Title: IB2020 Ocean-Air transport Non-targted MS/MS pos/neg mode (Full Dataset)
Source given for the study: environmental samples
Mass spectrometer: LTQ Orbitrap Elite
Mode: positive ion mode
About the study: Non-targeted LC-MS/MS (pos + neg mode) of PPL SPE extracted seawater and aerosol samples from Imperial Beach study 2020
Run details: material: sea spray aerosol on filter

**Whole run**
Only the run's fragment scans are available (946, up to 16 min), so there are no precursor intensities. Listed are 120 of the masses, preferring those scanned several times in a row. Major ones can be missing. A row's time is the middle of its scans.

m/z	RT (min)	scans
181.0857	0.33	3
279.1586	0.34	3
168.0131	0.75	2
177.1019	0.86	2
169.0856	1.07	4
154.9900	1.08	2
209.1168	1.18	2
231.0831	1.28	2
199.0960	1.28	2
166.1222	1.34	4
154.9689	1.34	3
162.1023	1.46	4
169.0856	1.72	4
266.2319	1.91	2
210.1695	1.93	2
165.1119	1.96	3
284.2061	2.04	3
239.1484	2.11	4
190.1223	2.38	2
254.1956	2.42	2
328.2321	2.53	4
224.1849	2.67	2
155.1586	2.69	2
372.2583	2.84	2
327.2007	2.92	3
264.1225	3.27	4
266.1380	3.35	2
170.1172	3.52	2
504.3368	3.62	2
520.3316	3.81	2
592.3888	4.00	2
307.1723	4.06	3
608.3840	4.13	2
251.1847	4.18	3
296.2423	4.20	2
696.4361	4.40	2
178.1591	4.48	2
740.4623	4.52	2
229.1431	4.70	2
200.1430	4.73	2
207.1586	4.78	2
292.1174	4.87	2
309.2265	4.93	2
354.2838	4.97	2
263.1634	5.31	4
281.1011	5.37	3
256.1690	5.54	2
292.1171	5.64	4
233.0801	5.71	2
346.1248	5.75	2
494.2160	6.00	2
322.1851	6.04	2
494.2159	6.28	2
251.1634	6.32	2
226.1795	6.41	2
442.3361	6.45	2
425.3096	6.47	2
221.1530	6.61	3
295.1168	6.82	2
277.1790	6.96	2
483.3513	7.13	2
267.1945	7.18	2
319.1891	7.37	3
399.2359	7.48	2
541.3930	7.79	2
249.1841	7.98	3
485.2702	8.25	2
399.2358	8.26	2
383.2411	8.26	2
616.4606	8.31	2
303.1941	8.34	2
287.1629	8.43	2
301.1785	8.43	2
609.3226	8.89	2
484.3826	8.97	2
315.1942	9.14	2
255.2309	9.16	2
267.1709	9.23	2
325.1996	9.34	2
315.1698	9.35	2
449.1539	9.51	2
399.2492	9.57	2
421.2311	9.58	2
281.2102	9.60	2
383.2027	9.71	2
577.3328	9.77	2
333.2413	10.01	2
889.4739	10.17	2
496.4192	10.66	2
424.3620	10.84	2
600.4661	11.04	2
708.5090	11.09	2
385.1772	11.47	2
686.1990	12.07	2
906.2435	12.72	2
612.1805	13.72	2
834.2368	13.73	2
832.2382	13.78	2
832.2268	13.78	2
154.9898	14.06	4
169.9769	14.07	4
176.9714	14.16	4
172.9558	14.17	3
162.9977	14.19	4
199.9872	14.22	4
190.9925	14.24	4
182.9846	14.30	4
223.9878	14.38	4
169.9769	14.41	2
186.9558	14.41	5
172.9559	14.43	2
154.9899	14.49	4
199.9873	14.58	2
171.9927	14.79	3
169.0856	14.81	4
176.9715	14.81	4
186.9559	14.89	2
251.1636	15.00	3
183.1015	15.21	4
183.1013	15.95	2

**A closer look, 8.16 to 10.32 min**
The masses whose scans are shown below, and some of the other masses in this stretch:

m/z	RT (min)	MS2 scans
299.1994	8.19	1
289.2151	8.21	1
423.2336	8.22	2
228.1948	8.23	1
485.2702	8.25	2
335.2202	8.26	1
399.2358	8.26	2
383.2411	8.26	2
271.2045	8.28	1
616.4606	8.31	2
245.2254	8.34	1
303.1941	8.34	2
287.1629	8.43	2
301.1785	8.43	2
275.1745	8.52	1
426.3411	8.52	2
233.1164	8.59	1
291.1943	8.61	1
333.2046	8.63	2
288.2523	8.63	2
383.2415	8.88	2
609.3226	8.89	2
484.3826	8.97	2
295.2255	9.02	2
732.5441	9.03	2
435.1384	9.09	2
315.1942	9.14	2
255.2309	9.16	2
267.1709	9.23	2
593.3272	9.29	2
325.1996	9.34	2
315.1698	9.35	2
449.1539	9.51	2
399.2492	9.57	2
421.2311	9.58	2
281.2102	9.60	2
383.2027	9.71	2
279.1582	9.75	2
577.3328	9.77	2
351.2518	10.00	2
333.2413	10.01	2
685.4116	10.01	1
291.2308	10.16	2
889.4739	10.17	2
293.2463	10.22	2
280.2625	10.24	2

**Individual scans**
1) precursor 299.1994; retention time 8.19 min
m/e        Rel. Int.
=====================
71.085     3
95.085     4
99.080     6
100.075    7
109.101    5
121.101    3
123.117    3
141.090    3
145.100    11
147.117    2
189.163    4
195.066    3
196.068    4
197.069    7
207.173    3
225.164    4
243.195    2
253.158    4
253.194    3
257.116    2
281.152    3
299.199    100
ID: Composition C20H27O2+; not identified further.
Possible structures (probability):
0.14 hydroxyretinoate, CC(C=CC1=C(C)C(O)CCC1(C)C)=CC=CC(C)=CC(=O)O as [M+H-H2O]+
0.03 3,4-didehydroretinoic acid, CC(C=CC1=C(C)C=CCC1(C)C)=CC=CC(C)=CC(=O)O as [M+H]+
0.83 other
Peak assignments:
m/z 71.085 C5H11+
m/z 95.085 C7H11+
m/z 99.080 C6H11O+
m/z 109.101 C8H13+
m/z 121.101 C9H13+
m/z 123.117 C9H15+
m/z 141.090 C8H13O2+
m/z 145.100 C11H13+
m/z 147.117 C11H15+
m/z 189.163 C14H21+
m/z 207.173 C14H23O+ (loss of C6H4O)
m/z 253.158 C18H21O+ (loss of C2H6O)
m/z 253.194 C19H25+ (loss of CH2O2)
m/z 299.199 C20H27O2+ precursor

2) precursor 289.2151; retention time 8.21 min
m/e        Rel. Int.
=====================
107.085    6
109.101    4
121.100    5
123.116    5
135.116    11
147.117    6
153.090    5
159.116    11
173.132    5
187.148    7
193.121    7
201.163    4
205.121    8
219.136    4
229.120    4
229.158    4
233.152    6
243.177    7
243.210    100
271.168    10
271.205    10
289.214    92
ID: Composition C19H29O2+; not identified further.
Peak assignments:
m/z 107.085 C8H11+
m/z 109.101 C8H13+
m/z 121.100 C9H13+
m/z 123.116 C9H15+
m/z 135.116 C10H15+
m/z 147.117 C11H15+
m/z 153.090 C9H13O2+
m/z 159.116 C12H15+
m/z 173.132 C13H17+
m/z 187.148 C14H19+
m/z 193.121 C12H17O2+ (loss of C7H12)
m/z 201.163 C15H21+ (loss of C4H8O2)
m/z 205.121 C13H17O2+ (loss of C6H12)
m/z 219.136 C14H19O2+ (loss of C5H10)
m/z 233.152 C15H21O2+ (loss of C4H8)
m/z 243.210 C18H27+ (loss of CH2O2)
m/z 271.205 C19H27O+ (loss of H2O)
m/z 289.214 C19H29O2+ precursor

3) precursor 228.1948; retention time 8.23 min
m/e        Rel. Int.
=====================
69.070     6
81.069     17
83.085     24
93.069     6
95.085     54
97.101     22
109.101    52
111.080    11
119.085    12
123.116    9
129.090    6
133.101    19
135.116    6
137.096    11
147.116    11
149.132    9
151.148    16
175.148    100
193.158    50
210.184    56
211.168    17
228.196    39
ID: Composition C13H26NO2+; not identified further. Likely class: Fatty Acyls.
Peak assignments:
m/z 69.070 C5H9+
m/z 81.069 C6H9+
m/z 83.085 C6H11+
m/z 93.069 C7H9+
m/z 95.085 C7H11+
m/z 97.101 C7H13+
m/z 109.101 C8H13+
m/z 111.080 C7H11O+
m/z 119.085 C9H11+
m/z 123.116 C9H15+
m/z 129.090 C7H13O2+ (loss of C6H13N)
m/z 133.101 C10H13+
m/z 135.116 C10H15+
m/z 147.116 C11H15+
m/z 149.132 C11H17+
m/z 151.148 C11H19+ (loss of C2H7NO2)
m/z 175.148 C13H19+ (loss of 2 H2O + NH3)
m/z 193.158 C13H21O+ (loss of H2O + NH3)
m/z 210.184 C13H24NO+ (loss of H2O)
m/z 211.168 C13H23O2+ (loss of NH3)
m/z 228.196 C13H26NO2+ precursor

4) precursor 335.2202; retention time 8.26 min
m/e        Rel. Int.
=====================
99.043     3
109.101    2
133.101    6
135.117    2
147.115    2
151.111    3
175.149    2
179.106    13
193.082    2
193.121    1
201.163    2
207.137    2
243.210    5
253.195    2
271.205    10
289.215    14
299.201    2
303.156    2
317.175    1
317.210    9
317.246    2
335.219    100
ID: Composition C20H31O4+; not identified further.
Peak assignments:
m/z 99.043 C5H7O2+
m/z 109.101 C8H13+
m/z 133.101 C10H13+
m/z 135.117 C10H15+
m/z 147.115 C11H15+
m/z 151.111 C10H15O+
m/z 179.106 C11H15O2+
m/z 193.121 C12H17O2+
m/z 201.163 C15H21+
m/z 207.137 C13H19O2+
m/z 243.210 C18H27+ (loss of C2H4O4)
m/z 271.205 C19H27O+ (loss of CH2O2 + H2O)
m/z 289.215 C19H29O2+ (loss of CH2O2)
m/z 317.210 C20H29O3+ (loss of H2O)
m/z 335.219 C20H31O4+ precursor

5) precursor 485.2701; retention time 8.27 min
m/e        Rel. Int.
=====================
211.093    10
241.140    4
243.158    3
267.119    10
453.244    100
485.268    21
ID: C23H42NaO9+; most likely C23H42O9 as [M+Na]+. No structure assigned.
Peak assignments:
m/z 211.093 C9H16NaO4+
m/z 241.140 C11H22NaO4+
m/z 267.119 C12H20NaO5+
m/z 453.244 C22H38NaO8+ (loss of CH4O)
m/z 485.268 C23H42NaO9+ precursor

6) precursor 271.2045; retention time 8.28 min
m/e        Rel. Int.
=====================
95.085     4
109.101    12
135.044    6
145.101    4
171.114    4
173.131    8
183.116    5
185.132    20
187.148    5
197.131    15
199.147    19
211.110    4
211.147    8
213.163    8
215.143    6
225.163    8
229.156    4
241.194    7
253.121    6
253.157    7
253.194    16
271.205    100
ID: Composition C19H27O+; not identified further.
Peak assignments:
m/z 95.085 C7H11+
m/z 109.101 C8H13+
m/z 145.101 C11H13+
m/z 173.131 C13H17+ (loss of C6H10O)
m/z 183.116 C14H15+ (loss of C5H12O)
m/z 185.132 C14H17+ (loss of C5H10O)
m/z 187.148 C14H19+ (loss of C5H8O)
m/z 197.131 C15H17+ (loss of C4H10O)
m/z 199.147 C15H19+ (loss of C4H8O)
m/z 211.147 C16H19+ (loss of C3H8O)
m/z 213.163 C16H21+ (loss of C3H6O)
m/z 215.143 C15H19O+ (loss of C4H8)
m/z 225.163 C17H21+ (loss of C2H6O)
m/z 241.194 C18H25+ (loss of CH2O)
m/z 253.194 C19H25+ (loss of H2O)
m/z 271.205 C19H27O+ precursor

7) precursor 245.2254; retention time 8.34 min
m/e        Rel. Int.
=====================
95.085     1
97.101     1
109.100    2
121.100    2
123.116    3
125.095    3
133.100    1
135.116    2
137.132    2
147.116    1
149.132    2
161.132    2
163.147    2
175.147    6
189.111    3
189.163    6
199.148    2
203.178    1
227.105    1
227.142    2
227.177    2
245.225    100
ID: Composition C18H29+; not identified further.
Peak assignments:
m/z 95.085 C7H11+
m/z 97.101 C7H13+
m/z 109.100 C8H13+
m/z 121.100 C9H13+
m/z 123.116 C9H15+
m/z 133.100 C10H13+
m/z 135.116 C10H15+
m/z 137.132 C10H17+
m/z 147.116 C11H15+ (loss of C7H14)
m/z 149.132 C11H17+ (loss of C7H12)
m/z 161.132 C12H17+ (loss of C6H12)
m/z 163.147 C12H19+ (loss of C6H10)
m/z 175.147 C13H19+ (loss of C5H10)
m/z 189.163 C14H21+ (loss of C4H8)
m/z 203.178 C15H23+ (loss of C3H6)
m/z 245.225 C18H29+ precursor

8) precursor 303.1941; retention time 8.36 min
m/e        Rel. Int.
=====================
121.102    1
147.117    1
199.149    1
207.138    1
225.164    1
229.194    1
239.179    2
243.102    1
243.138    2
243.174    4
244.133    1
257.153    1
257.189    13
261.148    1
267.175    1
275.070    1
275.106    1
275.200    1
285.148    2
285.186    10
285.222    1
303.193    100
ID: Composition C19H27O3+; not identified further.
Possible structures for C19H26O3 [M+H]+ (probability):
0.08 CC12CCCC3(COC1=O)C1CCC4CC1(CCC23)CC4=O
0.05 CC1(C(=O)O)CCCC2(C)C3=CCC4CC3(CCC12)CC4=O
0.87 other
Peak assignments:
m/z 147.117 C11H15+
m/z 207.138 C13H19O2+ (loss of C6H8O)
m/z 225.164 C17H21+ (loss of C2H6O3)
m/z 229.194 C17H25+ (loss of C2H2O3)
m/z 239.179 C18H23+ (loss of CH2O2 + H2O)
m/z 243.174 C17H23O+ (loss of C2H4O2)
m/z 257.153 C17H21O2+ (loss of C2H6O)
m/z 257.189 C18H25O+ (loss of CH2O2)
m/z 261.148 C16H21O3+ (loss of C3H6)
m/z 275.200 C18H27O2+ (loss of CO)
m/z 303.193 C19H27O3+ precursor

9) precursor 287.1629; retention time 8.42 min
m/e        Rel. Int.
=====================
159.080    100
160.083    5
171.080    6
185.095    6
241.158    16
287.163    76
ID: Composition C18H23O3+; not identified further. Likely class: Prenol lipids.
Peak assignments:
m/z 159.080 C11H11O+
m/z 171.080 C12H11O+
m/z 185.095 C13H13O+
m/z 241.158 C17H21O+ (loss of CH2O2)
m/z 287.163 C18H23O3+ precursor

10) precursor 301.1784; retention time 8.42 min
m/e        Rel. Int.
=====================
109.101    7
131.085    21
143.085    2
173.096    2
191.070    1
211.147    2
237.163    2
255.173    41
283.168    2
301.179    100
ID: Composition C19H25O3+; not identified further.
Peak assignments:
m/z 109.101 C8H13+
m/z 131.085 C10H11+
m/z 143.085 C11H11+
m/z 173.096 C12H13O+
m/z 211.147 C16H19+ (loss of C3H6O3)
m/z 237.163 C18H21+ (loss of CH2O2 + H2O)
m/z 255.173 C18H23O+ (loss of CH2O2)
m/z 283.168 C19H23O2+ (loss of H2O)
m/z 301.179 C19H25O3+ precursor

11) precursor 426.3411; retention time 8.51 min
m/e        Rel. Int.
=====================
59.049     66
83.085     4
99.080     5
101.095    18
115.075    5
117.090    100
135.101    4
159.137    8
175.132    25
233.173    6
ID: C21H48NO7+; most likely C21H44O7 as [M+NH4]+. No structure assigned. Likely class: Organooxygen compounds.
Possible structures for C21H44O7 [M+NH4]+ (probability):
0.10 CC(O)COC(C)COC(C)COC(C)COC(C)COC(C)COC(C)C (in silico)
0.05 CC(C)OC(C)COC(C)COC(C)COC(C)COC(C)COC(C)CO
0.85 other
Peak assignments:
m/z 59.049 C3H7O+
m/z 99.080 C6H11O+
m/z 101.095 C6H13O+
m/z 115.075 C6H11O2+
m/z 117.090 C6H13O2+
m/z 135.101 C6H15O3+
m/z 159.137 C9H19O2+
m/z 175.132 C9H19O3+
m/z 233.173 C12H25O4+

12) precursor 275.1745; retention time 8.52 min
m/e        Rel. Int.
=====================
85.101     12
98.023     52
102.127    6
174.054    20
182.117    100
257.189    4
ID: C16H23N2O2+; most likely C16H22N2O2 as [M+H]+. No structure assigned. Likely class: Benzene and substituted derivatives.
Peak assignments:
m/z 85.101 C6H13+
m/z 98.023 C4H4NO2+
m/z 102.127 C6H16N+
m/z 174.054 C10H8NO2+
m/z 182.117 C10H16NO2+ (loss of C6H7N)

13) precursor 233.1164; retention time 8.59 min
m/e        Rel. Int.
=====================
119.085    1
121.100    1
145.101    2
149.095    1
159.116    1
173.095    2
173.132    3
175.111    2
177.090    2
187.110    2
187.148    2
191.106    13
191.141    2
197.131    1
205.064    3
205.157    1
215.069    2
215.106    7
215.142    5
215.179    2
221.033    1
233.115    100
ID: Composition C14H17O3+; not identified further.
Peak assignments:
m/z 119.085 C9H11+
m/z 121.100 C9H13+
m/z 145.101 C11H13+ (loss of C3H4O3)
m/z 149.095 C10H13O+ (loss of C4H4O2)
m/z 159.116 C12H15+ (loss of C2H2O3)
m/z 173.095 C12H13O+ (loss of C2H4O2)
m/z 175.111 C12H15O+ (loss of C2H2O2)
m/z 177.090 C11H13O2+ (loss of C3H4O)
m/z 187.110 C13H15O+ (loss of CH2O2)
m/z 191.106 C12H15O2+ (loss of C2H2O)
m/z 215.106 C14H15O2+ (loss of H2O)
m/z 233.115 C14H17O3+ precursor

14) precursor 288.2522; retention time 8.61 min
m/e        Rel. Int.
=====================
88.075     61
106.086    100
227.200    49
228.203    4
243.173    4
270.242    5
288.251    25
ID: [M+H]+ of Lauryl diethanolamide (C16H33NO3); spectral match. CCCCCCCCCCCC(=O)N(CCO)CCO The spectrum does not place double bonds or branches. Belongs to Fatty Acyls.
Peak assignments:
m/z 88.075 C4H10NO+
m/z 106.086 C4H12NO2+
m/z 227.200 C14H27O2+ (loss of C2H7NO)
m/z 270.242 C16H32NO2+ (loss of H2O)
m/z 288.251 C16H34NO3+ precursor

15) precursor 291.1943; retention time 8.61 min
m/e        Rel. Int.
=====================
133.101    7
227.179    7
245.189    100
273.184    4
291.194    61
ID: Composition C18H27O3+; not identified further.
Peak assignments:
m/z 133.101 C10H13+
m/z 227.179 C17H23+ (loss of CH2O2 + H2O)
m/z 245.189 C17H25O+ (loss of CH2O2)
m/z 273.184 C18H25O2+ (loss of H2O)
m/z 291.194 C18H27O3+ precursor

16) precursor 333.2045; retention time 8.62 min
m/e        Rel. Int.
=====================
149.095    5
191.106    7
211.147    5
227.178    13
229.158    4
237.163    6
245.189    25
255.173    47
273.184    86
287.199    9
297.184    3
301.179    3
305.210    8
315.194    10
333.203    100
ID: Composition C20H29O4+; not identified further.
Peak assignments:
m/z 149.095 C10H13O+
m/z 191.106 C12H15O2+
m/z 211.147 C16H19+
m/z 227.178 C17H23+
m/z 229.158 C16H21O+
m/z 237.163 C18H21+
m/z 245.189 C17H25O+ (loss of C3H4O3)
m/z 255.173 C18H23O+ (loss of C2H6O3)
m/z 273.184 C18H25O2+ (loss of C2H4O2)
m/z 287.199 C19H27O2+ (loss of CH2O2)
m/z 305.210 C19H29O3+ (loss of CO)
m/z 315.194 C20H27O3+ (loss of H2O)
m/z 333.203 C20H29O4+ precursor

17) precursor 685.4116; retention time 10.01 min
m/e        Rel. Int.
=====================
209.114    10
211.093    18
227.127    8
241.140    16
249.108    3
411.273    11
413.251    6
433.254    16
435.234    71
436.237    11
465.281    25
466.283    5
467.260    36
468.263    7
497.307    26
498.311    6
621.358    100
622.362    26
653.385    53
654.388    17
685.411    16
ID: Precursor loses CH4O to 653.385.

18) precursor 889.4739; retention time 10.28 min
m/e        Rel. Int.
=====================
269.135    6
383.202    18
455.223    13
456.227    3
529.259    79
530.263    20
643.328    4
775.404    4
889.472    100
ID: Tentatively CCC(C)C(O)C(=O)OC(C(=O)OC(C(=O)OCC(O)C(O)C(O)C(O)COC(=O)C(OC(=O)C(OC(=O)C(O)C(C)CC)C(C)CC)C(C)CC)C(C)CC)C(C)CC or a related isomer (C42H74O18, [M+Na]+). Likely class: Peptidomimetics.
Possible structures for C42H74O18 [M+Na]+ (probability):
0.18 CCC(C)C(O)C(=O)OC(C(=O)OC(C(=O)OCC(O)C(O)C(O)C(O)COC(=O)C(OC(=O)C(OC(=O)C(O)C(C)CC)C(C)CC)C(C)CC)C(C)CC)C(C)CC
0.05 CCC(C)C(O)C(=O)OC(C(=O)OC(C(=O)OC(C(=O)OC(C(=O)OC(C(=O)OCC(O)C(O)C(O)C(O)CO)C(C)CC)C(C)CC)C(C)CC)C(C)CC)C(C)CC (in silico)
0.77 other
Peak assignments:
m/z 269.135 C12H22NaO5+
m/z 383.202 C18H32NaO7+
m/z 455.223 C21H36NaO9+
m/z 529.259 C24H42NaO11+
m/z 775.404 C36H64NaO16+
m/z 889.472 C42H74NaO18+ precursor

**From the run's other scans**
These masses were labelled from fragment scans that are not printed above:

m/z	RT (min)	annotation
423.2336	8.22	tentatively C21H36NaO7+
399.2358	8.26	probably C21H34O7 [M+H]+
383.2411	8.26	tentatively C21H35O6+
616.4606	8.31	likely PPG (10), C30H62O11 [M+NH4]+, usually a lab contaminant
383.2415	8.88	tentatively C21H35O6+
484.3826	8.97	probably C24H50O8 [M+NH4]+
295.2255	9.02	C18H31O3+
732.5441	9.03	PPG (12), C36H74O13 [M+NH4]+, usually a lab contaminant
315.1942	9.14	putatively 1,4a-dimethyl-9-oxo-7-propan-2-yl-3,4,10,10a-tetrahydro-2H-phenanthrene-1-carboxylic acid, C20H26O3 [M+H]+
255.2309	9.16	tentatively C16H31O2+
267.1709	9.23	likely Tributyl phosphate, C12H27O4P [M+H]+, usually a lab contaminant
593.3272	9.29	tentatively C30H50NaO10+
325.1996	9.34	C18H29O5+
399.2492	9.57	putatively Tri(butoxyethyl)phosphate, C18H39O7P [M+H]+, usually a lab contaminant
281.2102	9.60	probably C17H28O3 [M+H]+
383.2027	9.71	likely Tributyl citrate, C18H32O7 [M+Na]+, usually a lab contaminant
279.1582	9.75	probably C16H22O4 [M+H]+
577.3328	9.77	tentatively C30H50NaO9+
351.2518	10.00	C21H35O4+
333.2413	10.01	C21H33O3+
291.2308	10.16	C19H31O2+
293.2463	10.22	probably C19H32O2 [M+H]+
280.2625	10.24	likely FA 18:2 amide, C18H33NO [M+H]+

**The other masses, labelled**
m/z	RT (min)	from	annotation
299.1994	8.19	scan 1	C20H27O2+
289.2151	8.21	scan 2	C19H29O2+
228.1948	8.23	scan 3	C13H26NO2+
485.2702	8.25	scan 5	probably C23H42O9 [M+Na]+
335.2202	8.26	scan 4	C20H31O4+
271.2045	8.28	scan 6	C19H27O+
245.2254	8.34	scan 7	C18H29+
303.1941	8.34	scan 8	C19H27O3+
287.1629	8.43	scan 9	C18H23O3+
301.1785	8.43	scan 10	C19H25O3+
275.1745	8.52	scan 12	probably C16H22N2O2 [M+H]+
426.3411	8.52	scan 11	probably C21H44O7 [M+NH4]+
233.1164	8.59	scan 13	C14H17O3+
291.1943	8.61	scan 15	C18H27O3+
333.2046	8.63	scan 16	C20H29O4+
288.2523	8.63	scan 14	putatively Lauryl diethanolamide or an isomer, C16H33NO3 [M+H]+, usually a lab contaminant
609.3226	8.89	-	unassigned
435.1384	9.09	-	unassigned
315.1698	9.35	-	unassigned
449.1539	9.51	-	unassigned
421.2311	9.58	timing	probably [M+Na]+ of the molecule that gives 399.2492 (putatively Tri(butoxyethyl)phosphate), usually a lab contaminant
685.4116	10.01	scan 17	unassigned
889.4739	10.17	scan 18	tentatively CCC(C)C(O)C(=O)OC(C(=O)OC(C(=O)OCC(O)C(O)C(O)C(O)COC(=O)C(OC(=O)C(OC(=O)C(O)C(C)CC)C(C)CC)C(C)CC)C(C)CC)C(C)CC or an isomer, C42H74O18 [M+Na]+

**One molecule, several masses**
- At 9.57 min, 2 masses probably come from one molecule, putatively Tri(butoxyethyl)phosphate (C18H39O7P), usually a lab contaminant: 399.2492 [M+H]+ and 421.2311 [M+Na]+.